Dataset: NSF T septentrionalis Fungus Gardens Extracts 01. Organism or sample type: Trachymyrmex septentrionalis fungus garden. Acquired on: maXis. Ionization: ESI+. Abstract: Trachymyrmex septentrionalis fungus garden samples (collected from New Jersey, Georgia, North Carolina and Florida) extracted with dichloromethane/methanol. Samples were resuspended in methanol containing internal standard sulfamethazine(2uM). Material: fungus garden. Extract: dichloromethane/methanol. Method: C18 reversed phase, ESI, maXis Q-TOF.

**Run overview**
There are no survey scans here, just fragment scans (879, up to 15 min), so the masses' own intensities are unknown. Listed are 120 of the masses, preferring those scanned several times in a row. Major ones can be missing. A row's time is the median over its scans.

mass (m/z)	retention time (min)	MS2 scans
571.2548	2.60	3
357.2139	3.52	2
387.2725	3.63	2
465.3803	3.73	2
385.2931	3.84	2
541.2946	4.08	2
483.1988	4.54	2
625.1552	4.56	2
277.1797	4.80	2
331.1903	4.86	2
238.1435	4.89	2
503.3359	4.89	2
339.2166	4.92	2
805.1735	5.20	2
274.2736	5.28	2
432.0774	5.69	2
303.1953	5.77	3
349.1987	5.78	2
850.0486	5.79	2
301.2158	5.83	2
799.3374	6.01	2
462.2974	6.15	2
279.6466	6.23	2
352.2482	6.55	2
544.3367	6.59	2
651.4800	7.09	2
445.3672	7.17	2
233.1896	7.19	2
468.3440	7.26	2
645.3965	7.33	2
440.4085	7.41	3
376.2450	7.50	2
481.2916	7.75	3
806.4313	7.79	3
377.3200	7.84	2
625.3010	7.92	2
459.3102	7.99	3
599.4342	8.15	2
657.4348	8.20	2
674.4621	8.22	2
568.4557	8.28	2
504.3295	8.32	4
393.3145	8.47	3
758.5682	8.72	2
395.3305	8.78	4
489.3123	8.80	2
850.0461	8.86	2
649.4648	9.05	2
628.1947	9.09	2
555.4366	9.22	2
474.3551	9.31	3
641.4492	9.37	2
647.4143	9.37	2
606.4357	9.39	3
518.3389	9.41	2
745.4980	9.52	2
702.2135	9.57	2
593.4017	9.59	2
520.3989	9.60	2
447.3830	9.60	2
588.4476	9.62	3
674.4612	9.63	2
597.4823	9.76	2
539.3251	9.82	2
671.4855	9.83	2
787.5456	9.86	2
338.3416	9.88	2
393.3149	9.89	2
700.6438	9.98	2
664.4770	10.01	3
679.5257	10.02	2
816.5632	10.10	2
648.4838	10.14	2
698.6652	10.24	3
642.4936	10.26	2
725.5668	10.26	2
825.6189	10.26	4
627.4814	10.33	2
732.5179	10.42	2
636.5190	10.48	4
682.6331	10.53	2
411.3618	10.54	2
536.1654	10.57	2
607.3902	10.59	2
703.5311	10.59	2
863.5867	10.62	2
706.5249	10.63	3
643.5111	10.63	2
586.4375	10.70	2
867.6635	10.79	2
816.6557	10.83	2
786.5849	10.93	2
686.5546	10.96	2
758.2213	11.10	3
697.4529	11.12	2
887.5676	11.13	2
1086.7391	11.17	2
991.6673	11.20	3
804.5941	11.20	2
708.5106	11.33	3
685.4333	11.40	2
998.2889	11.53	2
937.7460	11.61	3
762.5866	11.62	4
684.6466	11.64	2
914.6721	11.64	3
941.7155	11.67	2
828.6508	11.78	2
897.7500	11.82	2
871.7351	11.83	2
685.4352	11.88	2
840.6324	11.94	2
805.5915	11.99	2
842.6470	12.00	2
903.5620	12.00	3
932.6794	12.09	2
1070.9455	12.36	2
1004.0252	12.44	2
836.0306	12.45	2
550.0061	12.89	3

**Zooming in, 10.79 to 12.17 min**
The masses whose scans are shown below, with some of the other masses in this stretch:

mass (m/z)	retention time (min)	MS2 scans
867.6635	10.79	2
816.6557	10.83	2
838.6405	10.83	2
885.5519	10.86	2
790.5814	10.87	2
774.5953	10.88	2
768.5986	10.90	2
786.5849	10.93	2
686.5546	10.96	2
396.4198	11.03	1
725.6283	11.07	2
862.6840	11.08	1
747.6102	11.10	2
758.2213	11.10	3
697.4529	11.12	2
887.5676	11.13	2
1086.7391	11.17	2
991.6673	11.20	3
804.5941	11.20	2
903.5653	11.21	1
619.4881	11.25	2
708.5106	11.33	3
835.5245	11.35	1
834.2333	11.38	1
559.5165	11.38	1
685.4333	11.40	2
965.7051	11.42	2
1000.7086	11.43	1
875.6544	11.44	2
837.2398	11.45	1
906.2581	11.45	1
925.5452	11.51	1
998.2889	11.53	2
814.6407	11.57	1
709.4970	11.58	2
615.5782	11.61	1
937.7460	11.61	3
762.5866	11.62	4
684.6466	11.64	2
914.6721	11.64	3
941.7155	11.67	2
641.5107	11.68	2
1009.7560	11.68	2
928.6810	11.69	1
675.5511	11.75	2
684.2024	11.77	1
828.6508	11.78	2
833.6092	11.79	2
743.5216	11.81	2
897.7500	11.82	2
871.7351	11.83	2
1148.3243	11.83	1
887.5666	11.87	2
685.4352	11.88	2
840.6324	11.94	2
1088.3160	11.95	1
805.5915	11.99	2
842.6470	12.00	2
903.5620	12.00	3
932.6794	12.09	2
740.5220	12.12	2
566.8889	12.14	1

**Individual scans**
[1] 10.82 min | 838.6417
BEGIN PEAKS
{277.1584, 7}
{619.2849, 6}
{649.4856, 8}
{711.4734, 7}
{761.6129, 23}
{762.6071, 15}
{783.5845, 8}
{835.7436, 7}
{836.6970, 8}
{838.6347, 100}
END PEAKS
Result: Tentatively the lipid HexCer 40:1;O4 (C46H89NO10, [M+Na]+). Another ion of the same compound would help confirm this. Estimated probability 0.54.
Fragment ions:
- 277.1584: C20H21O+
- 649.4856: C35H69O10+ (loss of C11H20NNa)
- 761.6129: C43H85O10+ (loss of C3H4NNa)
- 762.6071: C42H84NO10+ (loss of C4H5Na)
- 838.6347: C46H89NNaO10+ precursor

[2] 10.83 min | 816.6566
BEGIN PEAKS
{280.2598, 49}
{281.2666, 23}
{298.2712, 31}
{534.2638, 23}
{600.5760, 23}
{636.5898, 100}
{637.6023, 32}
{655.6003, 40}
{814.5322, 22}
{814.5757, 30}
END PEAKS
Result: Comes out with scan 1, and together they fit one molecule, C46H89NO10, as [M+Na]+ there and [M+H]+ here. Probably HexCer 40:1;O4, C46H89NO10, as [M+H]+.

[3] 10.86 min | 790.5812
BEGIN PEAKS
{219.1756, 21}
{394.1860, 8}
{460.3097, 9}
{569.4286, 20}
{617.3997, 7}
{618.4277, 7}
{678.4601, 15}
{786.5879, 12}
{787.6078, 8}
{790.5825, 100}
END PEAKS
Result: Tentative composition C44H81NNaO9+. Another ion of the same compound would help confirm this.

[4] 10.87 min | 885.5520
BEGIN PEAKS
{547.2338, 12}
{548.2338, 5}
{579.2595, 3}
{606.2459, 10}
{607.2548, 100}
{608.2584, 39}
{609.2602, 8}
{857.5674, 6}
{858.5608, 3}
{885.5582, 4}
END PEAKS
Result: Ion C55H73N4O6+, likely [M+H]+ of C55H72N4O6; structure open. Estimated probability 0.88. Likely class: Tetrapyrroles and derivatives.
Fragment ions:
- 547.2338: C33H31N4O4+
- 607.2548: C35H35N4O6+
- 885.5582: C55H73N4O6+ precursor

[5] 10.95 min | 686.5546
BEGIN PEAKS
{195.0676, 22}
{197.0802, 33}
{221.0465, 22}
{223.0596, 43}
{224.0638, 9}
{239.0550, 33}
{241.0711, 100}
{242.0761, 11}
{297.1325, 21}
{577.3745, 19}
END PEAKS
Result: Tentative composition C39H76NO8+. This scan alone may not settle the call. Estimated probability 0.81.
Fragment ions:
- 195.0676: C13H9NO+•
- 197.0802: C10H13O4+
- 223.0596: C11H11O5+
- 239.0550: C11H11O6+
- 241.0711: C11H13O6+
- 297.1325: C15H21O6+

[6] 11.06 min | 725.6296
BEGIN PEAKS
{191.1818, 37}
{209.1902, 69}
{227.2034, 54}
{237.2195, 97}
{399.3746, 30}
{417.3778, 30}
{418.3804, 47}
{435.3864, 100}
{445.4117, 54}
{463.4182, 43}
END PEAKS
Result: Unknown.

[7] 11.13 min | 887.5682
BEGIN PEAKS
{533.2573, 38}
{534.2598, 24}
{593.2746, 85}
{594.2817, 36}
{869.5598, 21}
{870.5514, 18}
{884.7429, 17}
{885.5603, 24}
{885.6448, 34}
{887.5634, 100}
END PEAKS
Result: Tentative composition C55H75N4O6+. Estimated probability 0.57. Likely class: Tetrapyrroles and derivatives.
Fragment ions:
- 533.2573: C35H35NO4+•
- 534.2598: C30H36N3O6+
- 593.2746: C35H37N4O5+
- 594.2817: C37H40NO6+
- 869.5598: C55H73N4O5+ (loss of H2O)
- 887.5634: C55H75N4O6+ precursor

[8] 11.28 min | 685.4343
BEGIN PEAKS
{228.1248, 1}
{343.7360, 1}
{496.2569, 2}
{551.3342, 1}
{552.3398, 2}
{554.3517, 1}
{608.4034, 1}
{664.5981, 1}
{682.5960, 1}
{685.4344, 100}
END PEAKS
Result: Tentative composition C42H63NaO4P+. Another ion of the same compound would help confirm this.

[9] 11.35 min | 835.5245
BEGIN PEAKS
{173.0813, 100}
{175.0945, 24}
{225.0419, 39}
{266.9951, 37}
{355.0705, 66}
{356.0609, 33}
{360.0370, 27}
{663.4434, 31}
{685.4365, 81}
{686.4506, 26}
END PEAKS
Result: Reads as siloxane background ion. This scan alone may not settle the call. Estimated probability 0.93.

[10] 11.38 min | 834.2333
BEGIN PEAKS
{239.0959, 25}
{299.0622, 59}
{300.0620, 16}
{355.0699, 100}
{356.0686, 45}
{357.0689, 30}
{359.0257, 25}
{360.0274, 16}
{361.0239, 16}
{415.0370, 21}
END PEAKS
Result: Reads as siloxane background ion. Estimated probability 0.95.

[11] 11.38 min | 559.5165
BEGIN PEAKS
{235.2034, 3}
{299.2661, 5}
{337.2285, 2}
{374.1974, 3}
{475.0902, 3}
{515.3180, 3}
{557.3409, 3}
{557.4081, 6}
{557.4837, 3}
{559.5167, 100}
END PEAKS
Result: The ion is C34H68N2NaO2+. Another ion of the same compound would help confirm this.

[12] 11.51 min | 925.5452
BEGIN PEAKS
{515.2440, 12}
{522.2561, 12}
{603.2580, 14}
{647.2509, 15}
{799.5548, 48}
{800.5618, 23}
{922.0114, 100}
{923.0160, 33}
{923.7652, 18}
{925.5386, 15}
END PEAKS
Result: Tentative composition C55H74N4NaO7+.

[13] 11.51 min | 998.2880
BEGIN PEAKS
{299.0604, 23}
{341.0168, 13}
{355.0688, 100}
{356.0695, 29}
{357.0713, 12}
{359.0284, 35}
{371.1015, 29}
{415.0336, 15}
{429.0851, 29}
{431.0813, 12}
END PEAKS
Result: Reads as siloxane background ion. Estimated probability 0.95.

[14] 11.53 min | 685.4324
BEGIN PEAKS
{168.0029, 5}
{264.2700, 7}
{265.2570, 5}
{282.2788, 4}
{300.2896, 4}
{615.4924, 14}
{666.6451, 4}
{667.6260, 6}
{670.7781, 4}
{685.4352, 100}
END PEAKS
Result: Tentative composition C42H63NaO4P+. This scan alone may not settle the call.

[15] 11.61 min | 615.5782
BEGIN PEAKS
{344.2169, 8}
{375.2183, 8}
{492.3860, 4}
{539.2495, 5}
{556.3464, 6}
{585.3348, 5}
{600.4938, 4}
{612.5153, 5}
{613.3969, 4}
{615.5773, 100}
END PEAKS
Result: The ion is C38H76N2NaO2+. Another ion of the same compound would help confirm this.

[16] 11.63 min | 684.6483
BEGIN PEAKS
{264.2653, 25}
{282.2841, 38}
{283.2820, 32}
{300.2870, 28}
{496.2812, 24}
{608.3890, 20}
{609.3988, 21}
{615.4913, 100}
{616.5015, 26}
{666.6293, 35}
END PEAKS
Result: Tentative composition C42H86NO5+. Some main peaks are unassigned, so the spectrum may be mixed.

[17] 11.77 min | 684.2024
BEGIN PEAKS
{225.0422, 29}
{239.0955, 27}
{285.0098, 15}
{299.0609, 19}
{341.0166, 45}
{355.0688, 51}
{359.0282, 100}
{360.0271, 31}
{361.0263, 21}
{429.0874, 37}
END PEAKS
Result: Reads as siloxane background ion. Estimated probability 0.95.

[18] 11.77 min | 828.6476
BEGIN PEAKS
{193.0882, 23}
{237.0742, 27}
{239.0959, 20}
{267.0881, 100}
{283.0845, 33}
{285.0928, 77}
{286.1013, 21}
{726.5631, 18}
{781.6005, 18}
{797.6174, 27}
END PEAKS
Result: Tentative composition C47H91NO8P+.

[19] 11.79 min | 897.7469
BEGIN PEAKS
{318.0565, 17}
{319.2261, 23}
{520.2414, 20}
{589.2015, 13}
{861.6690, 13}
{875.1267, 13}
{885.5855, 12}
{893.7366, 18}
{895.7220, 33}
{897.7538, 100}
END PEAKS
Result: Tentative composition C55H102NaO7+. This scan alone may not settle the call.

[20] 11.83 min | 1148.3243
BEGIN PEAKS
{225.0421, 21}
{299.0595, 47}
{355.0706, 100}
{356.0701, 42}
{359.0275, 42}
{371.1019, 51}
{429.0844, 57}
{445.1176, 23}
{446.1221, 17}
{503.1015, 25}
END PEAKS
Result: Reads as siloxane background ion. This scan alone may not settle the call. Estimated probability 0.93.

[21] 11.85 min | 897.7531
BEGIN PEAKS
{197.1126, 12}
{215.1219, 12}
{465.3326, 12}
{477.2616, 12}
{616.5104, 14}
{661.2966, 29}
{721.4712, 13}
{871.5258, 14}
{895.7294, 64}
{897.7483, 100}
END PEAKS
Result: Tentative composition C55H102NaO7+. This scan alone may not settle the call.

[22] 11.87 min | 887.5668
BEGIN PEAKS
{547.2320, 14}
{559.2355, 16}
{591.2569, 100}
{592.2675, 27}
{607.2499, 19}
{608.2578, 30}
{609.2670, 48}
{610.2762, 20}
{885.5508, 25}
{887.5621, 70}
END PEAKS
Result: Ion C55H75N4O6+, likely [M+H]+ of C55H74N4O6; structure open. Estimated probability 0.74. Likely class: Tetrapyrroles and derivatives.
Structure candidates for C55H74N4O6 [M+H]+, most likely first:
- Bacteriochlorophyll B, CC=C1c2cc3[nH]c4c(c3C)C(=O)C(C(=O)OC)c4c3nc(cc4[nH]c(cc(n2)C1C)c(C(C)=O)c4C)C(C)C3CCC(=O)OCC=C(C)CCCC(C)CCCC(C)CCCC(C)C 20%
- C=Cc1c2[nH]c(c1C)C=C1NC(=C3c4[nH]c(c(C)c4C(=O)C3C(=O)OC)C=c3[nH]c(c(C=O)c3CC)=C2)C(CCC(=O)OCC=C(C)CCCC(C)CCCC(C)CCCC(C)C)C1C 7%
- other 73%
Fragment ions:
- 547.2320: C33H31N4O4+
- 559.2355: C34H31N4O4+
- 591.2569: C35H35N4O5+
- 592.2675: C37H38NO6+
- 610.2762: C35H38N4O6+•
- 887.5621: C55H75N4O6+ precursor

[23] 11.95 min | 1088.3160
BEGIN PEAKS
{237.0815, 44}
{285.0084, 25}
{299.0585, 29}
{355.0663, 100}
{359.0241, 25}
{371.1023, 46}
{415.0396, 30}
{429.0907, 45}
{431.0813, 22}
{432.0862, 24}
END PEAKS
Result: Reads as siloxane background ion. This scan alone may not settle the call. Estimated probability 0.92.

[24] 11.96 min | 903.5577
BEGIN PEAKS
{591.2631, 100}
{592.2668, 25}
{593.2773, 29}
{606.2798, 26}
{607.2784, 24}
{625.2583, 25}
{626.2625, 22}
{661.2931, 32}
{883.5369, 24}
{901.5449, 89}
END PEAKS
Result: Tentative composition C55H75N4O7+. This scan alone may not settle the call.

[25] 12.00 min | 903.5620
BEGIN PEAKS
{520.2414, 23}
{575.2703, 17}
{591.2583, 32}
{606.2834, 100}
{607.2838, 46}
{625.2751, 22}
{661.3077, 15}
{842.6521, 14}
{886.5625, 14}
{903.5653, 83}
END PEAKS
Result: Ion C55H75N4O7+, likely [M+H]+ of C55H74N4O7; structure open. This scan alone may not settle the call. Estimated probability 0.80.
Fragment ions:
- 520.2414: C29H34N3O6+
- 591.2583: C35H35N4O5+
- 606.2834: C38H40NO6+
- 625.2751: C36H39N3O7+•
- 886.5625: C55H74N4O6+•
- 903.5653: C55H75N4O7+ precursor

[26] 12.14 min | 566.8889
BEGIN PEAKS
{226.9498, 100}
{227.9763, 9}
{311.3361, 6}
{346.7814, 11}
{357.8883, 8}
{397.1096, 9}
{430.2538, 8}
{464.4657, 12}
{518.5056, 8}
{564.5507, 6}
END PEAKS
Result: Reads as salt cluster ion. Estimated probability 0.65.

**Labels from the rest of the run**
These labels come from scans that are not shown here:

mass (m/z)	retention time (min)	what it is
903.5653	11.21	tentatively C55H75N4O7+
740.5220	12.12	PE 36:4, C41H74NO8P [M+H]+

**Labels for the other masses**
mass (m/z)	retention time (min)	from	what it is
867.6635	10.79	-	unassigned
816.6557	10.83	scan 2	likely HexCer 40:1;O4, C46H89NO10 [M+H]+
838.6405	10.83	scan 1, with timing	probably [M+Na]+ of the molecule that gives 816.6557 (likely HexCer 40:1;O4)
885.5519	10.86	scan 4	probably C55H72N4O6 [M+H]+
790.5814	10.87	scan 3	tentatively C44H81NNaO9+
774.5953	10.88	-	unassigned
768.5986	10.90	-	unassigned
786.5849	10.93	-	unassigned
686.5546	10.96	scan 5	tentatively C39H76NO8+
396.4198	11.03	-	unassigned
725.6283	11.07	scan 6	unassigned
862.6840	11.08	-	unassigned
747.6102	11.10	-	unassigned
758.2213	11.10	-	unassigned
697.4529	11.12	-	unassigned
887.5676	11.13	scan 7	tentatively C55H75N4O6+
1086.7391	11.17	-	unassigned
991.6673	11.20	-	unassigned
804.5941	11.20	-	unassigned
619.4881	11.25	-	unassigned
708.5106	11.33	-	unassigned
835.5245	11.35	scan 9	probably a siloxane background ion
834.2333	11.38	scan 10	probably a siloxane background ion
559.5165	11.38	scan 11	probably C34H68N2NaO2+
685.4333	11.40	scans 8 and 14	tentatively C42H63NaO4P+
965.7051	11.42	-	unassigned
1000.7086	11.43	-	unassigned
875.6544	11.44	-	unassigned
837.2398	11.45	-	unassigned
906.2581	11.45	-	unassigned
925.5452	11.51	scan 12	tentatively C55H74N4NaO7+
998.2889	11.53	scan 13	probably a siloxane background ion
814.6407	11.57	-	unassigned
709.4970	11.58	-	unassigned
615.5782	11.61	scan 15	probably C38H76N2NaO2+
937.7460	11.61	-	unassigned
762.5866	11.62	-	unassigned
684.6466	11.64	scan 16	tentatively C42H86NO5+ (the spectrum may be mixed)
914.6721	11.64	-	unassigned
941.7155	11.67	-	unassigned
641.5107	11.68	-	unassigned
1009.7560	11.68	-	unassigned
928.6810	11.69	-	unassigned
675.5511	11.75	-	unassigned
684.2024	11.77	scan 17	probably a siloxane background ion
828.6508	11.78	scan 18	tentatively C47H91NO8P+
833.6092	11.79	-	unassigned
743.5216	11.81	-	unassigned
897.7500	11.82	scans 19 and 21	tentatively C55H102NaO7+
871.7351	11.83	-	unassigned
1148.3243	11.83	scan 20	probably a siloxane background ion
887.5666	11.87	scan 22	probably C55H74N4O6 [M+H]+
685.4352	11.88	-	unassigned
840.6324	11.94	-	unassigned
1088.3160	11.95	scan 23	probably a siloxane background ion
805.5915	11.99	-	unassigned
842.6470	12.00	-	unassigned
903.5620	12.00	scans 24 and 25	probably C55H74N4O7 [M+H]+
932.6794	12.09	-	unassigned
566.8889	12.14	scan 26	probably a salt cluster ion

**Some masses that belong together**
- At 10.83 min, 2 masses probably come from one molecule, likely HexCer 40:1;O4 (C46H89NO10): 816.6557 [M+H]+ and 838.6405 [M+Na]+.